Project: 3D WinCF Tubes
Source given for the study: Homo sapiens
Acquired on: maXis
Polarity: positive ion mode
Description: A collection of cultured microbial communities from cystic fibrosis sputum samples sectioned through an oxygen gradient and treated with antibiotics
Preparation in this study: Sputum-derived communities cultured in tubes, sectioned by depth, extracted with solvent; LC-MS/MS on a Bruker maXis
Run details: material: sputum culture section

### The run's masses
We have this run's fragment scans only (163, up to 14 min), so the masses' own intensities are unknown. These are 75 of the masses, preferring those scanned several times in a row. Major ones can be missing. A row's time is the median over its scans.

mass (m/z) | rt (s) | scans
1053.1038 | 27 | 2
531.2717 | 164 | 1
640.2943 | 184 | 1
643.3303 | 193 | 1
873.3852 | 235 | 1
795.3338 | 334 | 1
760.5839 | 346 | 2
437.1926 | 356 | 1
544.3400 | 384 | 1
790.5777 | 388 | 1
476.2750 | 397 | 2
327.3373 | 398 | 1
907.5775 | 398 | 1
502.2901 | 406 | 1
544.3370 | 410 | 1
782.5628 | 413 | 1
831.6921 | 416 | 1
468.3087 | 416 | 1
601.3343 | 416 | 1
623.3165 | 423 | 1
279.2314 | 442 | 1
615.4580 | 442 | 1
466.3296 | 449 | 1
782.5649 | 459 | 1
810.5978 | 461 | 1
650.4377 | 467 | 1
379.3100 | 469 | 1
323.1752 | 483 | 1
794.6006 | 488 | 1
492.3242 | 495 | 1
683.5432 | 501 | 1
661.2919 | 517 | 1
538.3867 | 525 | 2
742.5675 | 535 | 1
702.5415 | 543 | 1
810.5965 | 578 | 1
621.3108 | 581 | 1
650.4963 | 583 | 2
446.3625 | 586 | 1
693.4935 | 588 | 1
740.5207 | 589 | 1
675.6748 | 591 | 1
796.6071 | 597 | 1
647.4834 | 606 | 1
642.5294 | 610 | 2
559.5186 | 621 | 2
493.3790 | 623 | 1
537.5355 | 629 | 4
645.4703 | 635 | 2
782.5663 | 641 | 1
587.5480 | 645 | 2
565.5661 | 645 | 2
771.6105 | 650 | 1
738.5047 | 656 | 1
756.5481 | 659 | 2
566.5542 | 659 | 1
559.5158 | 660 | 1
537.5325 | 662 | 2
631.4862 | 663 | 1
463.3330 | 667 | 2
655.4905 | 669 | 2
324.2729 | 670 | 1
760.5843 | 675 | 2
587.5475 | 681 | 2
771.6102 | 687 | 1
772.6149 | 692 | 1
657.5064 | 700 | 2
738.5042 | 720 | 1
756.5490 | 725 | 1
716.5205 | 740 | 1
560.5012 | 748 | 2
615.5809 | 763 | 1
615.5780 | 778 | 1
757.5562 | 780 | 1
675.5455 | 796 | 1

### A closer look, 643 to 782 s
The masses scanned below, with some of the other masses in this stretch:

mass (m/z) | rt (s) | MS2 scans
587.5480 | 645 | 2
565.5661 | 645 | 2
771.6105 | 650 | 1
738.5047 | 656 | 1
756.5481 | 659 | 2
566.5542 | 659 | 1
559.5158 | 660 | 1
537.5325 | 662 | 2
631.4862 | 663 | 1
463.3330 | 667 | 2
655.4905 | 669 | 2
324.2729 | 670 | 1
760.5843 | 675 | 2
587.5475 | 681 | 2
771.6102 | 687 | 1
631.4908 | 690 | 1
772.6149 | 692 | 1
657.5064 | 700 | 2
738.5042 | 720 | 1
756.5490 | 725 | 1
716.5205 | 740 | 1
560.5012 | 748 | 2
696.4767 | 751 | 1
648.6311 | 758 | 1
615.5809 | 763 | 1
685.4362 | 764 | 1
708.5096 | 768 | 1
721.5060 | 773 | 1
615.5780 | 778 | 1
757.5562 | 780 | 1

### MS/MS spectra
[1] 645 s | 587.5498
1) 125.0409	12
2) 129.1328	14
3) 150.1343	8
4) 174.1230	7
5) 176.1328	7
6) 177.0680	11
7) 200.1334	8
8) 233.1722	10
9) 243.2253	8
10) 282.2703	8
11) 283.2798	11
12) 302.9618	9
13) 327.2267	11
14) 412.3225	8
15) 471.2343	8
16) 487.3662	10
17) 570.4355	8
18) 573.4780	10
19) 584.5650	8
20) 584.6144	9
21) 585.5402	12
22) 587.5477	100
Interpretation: Ion formula C36H72N2NaO2+; adduct and structure open. Another ion of the same compound would help confirm this.

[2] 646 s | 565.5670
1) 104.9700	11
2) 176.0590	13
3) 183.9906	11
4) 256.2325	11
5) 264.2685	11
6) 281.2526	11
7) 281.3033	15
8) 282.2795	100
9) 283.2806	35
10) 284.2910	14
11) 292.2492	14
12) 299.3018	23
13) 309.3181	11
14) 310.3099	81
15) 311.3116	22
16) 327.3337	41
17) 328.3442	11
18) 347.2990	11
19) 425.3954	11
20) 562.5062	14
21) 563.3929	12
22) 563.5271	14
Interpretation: Tentative composition C36H73N2O2+.

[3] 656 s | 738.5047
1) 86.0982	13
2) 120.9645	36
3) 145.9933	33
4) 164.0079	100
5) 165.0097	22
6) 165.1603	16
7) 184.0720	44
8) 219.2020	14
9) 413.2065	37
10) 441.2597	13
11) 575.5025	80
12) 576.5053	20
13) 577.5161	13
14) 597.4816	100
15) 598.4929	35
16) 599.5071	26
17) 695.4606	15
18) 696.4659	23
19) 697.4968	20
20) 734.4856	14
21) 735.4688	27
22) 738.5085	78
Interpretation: Tentative composition C39H74NNaO8P+. Estimated probability 0.74. Likely class: Glycerophospholipids.
Fragment ions: 738.5085 C39H74NNaO8P+ (precursor); 695.4606 C37H69NaO8P+ loss of C2H5N; 597.4816 C37H66NaO4+; 441.2597 C20H42O8P+; 164.0079 C2H8NNaO4P+

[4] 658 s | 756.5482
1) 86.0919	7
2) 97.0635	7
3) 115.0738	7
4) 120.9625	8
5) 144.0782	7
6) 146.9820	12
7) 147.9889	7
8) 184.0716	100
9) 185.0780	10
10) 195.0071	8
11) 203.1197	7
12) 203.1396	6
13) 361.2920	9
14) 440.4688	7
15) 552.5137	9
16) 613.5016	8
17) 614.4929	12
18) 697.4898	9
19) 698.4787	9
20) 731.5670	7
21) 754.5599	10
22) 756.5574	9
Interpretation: A weak lead: PC 34:3, C42H78NO8P, [M+H]+. Estimated probability 0.57.
Fragment ions: 756.5574 C42H79NO8P+ (precursor); 698.4787 C38H69NO8P+ loss of C4H10; 552.5137 C38H66NO+; 361.2920 C20H41O5+; 115.0738 C6H11O2+; 97.0635 C6H9O+

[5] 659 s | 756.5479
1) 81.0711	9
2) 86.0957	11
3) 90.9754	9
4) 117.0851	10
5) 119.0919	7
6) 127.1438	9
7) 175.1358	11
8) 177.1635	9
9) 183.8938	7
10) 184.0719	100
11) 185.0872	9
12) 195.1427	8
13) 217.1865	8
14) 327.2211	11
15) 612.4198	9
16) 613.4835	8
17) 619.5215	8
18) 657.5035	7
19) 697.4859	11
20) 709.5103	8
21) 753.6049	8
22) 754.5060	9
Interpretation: A weak lead: PC 34:3, C42H78NO8P, [M+H]+. Estimated probability 0.57.
Fragment ions: 709.5103 C41H74O7P+ loss of CH5NO; 619.5215 C39H72O3P+; 177.1635 C13H21+; 86.0957 C5H12N+

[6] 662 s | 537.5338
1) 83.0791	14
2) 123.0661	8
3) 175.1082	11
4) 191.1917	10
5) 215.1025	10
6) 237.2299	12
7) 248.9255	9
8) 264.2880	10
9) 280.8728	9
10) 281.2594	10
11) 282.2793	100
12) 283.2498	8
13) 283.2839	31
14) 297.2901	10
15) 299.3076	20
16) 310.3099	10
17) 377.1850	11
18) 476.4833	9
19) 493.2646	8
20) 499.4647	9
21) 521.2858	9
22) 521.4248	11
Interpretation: C34H69N2O2+; most likely C34H68N2O2 as [M+H]+. No structure assigned. This scan alone may not settle the call. Estimated probability 0.73.
Fragment ions: 476.4833 C32H62NO+ loss of C2H7NO; 310.3099 C20H40NO+; 297.2901 C18H37N2O+; 282.2793 C18H36NO+; 281.2594 C17H33N2O+; 237.2299 C15H29N2+
Possible structures for C34H68N2O2 [M+H]+ (probability): N-[2-(hexadecanoylamino)ethyl]hexadecanamide, CCCCCCCCCCCCCCCC(=O)NCCNC(=O)CCCCCCCCCCCCCCC, p=21%; 2-hexyl-N-[2-(2-hexyldecanoylamino)ethyl]decanamide, CCCCCCCCC(CCCCCC)C(=O)NCCNC(=O)C(CCCCCC)CCCCCCCC, p=3%; other, p=76%

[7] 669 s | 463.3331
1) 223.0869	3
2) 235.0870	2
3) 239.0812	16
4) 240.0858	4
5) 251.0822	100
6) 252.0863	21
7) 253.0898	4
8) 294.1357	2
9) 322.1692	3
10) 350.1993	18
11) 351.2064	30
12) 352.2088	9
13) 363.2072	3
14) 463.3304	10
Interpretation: Tentatively 1,4-bis(octylamino)anthracene-9,10-dione, CCCCCCCCNc1ccc(NCCCCCCCC)c2c1C(=O)c1ccccc1C2=O or a related isomer (C30H42N2O2, [M+H]+). Estimated probability 0.52. Likely class: Anthracenes.
Fragment ions: 463.3304 C30H43N2O2+ (precursor); 351.2064 C22H27N2O2+; 251.0822 C15H11N2O2+; 239.0812 C14H11N2O2+
Possible structures for C30H42N2O2 [M+H]+ (probability): 1,4-bis(octylamino)anthracene-9,10-dione, CCCCCCCCNc1ccc(NCCCCCCCC)c2c1C(=O)c1ccccc1C2=O, p=26%; 1,4-bis(2-ethylhexylamino)anthracene-9,10-dione, CCCCC(CC)CNc1ccc(NCC(CC)CCCC)c2c1C(=O)c1ccccc1C2=O, p=26%; other, p=48%

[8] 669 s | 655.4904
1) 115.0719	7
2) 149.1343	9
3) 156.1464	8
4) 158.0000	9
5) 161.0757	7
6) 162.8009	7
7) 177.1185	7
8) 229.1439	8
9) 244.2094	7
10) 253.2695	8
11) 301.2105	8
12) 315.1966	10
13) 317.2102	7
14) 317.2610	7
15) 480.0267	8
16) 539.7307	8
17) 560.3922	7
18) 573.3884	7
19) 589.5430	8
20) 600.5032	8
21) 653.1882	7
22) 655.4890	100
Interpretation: Tentative composition C39H68NaO6+. This spectrum alone may not be enough to confirm it.

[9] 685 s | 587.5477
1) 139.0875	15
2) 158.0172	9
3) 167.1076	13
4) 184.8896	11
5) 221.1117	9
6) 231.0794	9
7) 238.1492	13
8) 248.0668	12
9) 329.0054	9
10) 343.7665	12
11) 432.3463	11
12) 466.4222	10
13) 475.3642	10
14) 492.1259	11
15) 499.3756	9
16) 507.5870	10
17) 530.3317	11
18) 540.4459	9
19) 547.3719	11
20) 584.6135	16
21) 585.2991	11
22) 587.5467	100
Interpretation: Ion formula C36H72N2NaO2+; adduct and structure open. Another ion of the same compound would help confirm this.

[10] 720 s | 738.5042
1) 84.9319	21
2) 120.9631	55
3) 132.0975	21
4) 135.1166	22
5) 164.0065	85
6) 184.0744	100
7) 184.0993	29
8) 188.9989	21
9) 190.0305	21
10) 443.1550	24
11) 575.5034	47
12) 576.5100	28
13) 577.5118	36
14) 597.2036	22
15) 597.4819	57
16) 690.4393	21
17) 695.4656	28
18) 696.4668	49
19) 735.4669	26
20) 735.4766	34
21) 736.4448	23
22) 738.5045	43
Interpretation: Tentative composition C39H74NNaO8P+. Estimated probability 0.72.
Fragment ions: 738.5045 C39H74NNaO8P+ (precursor); 695.4656 C37H69NaO8P+ loss of C2H5N; 597.4819 C37H66NaO4+; 164.0065 C2H8NNaO4P+; 135.1166 C10H15+

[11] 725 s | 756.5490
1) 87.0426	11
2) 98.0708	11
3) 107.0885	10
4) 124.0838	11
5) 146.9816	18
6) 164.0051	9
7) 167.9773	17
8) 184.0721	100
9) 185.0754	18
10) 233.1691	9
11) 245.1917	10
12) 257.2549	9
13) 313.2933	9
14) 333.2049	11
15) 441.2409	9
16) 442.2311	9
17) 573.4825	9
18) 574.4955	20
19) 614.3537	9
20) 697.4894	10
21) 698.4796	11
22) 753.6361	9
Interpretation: C42H79NO8P+; most likely C42H78NO8P as [M+H]+. No structure assigned. Estimated probability 0.74.
Fragment ions: 442.2311 C22H37NO6P+; 441.2409 C23H38O6P+; 333.2049 C20H29O4+; 87.0426 C4H7O2+

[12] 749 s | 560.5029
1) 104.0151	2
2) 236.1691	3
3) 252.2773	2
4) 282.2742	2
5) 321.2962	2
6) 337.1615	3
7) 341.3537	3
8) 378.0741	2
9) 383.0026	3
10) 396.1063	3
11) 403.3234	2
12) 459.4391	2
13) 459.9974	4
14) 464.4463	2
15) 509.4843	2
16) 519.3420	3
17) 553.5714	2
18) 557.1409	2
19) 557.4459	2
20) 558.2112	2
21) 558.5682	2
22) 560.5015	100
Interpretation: Tentative composition C34H67NNaO3+. Another ion of the same compound would help confirm this.

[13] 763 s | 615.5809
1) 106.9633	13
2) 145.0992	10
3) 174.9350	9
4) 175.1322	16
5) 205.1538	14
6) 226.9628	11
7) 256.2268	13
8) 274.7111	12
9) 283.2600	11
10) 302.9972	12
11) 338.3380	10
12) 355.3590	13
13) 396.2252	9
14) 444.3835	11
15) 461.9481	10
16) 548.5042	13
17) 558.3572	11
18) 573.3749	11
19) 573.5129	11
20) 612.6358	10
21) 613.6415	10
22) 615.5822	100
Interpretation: Tentative composition C38H76N2NaO2+. Another ion of the same compound would help confirm this.

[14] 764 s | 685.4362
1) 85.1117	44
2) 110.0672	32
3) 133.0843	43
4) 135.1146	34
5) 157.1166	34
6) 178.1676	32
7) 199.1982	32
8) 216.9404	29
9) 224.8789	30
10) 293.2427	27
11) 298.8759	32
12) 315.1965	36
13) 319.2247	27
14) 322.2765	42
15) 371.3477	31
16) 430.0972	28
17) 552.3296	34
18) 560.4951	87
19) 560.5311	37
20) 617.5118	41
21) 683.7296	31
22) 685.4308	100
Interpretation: Tentative composition C42H63NaO4P+. Another ion of the same compound would help confirm this. Much of the strong signal is not assigned to this ion.

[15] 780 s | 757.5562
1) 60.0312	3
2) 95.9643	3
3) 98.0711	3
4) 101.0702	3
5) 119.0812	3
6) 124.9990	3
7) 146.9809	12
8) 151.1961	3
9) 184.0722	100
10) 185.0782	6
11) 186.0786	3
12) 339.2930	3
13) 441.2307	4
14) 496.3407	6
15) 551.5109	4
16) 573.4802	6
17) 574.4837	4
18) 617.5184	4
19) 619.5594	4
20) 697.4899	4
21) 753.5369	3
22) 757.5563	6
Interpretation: A weak lead: PC 34:3, C42H78NO8P, [M+H]+. The selected precursor is its M+1 isotope peak. Estimated probability 0.63.

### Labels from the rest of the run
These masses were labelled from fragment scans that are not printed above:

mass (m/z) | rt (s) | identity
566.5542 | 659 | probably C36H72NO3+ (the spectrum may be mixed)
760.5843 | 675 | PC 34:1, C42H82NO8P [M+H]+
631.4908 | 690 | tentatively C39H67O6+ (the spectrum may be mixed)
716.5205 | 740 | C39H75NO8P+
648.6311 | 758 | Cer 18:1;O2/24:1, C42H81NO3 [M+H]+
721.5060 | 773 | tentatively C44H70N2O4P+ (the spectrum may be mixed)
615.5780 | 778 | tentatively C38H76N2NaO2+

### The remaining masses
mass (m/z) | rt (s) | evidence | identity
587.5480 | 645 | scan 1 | probably C36H72N2NaO2+
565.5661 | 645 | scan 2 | tentatively C36H73N2O2+
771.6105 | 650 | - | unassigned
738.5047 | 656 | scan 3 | tentatively C39H74NNaO8P+
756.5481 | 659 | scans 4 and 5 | tentatively PC 34:3, C42H78NO8P [M+H]+
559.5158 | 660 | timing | probably [M+Na]+ of the molecule that gives 537.5325 (C34H68N2O2)
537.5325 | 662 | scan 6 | probably C34H68N2O2 [M+H]+
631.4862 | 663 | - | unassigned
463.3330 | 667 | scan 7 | tentatively 1,4-bis(octylamino)anthracene-9,10-dione or an isomer, C30H42N2O2 [M+H]+, usually a lab contaminant
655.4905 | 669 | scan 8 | tentatively C39H68NaO6+
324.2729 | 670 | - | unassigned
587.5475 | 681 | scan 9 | probably C36H72N2NaO2+
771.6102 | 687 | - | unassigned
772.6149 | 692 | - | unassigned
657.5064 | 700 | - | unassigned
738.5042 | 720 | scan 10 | tentatively C39H74NNaO8P+
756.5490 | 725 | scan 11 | probably C42H78NO8P [M+H]+
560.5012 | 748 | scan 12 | tentatively C34H67NNaO3+
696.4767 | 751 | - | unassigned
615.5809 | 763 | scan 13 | tentatively C38H76N2NaO2+
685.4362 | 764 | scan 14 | tentatively C42H63NaO4P+ (the spectrum may be mixed)
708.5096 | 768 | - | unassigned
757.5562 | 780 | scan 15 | perhaps an isotope peak of C42H79NO8P+

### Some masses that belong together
- At 662 s, 2 masses probably come from one molecule, C34H68N2O2: 537.5325 [M+H]+ and 559.5158 [M+Na]+.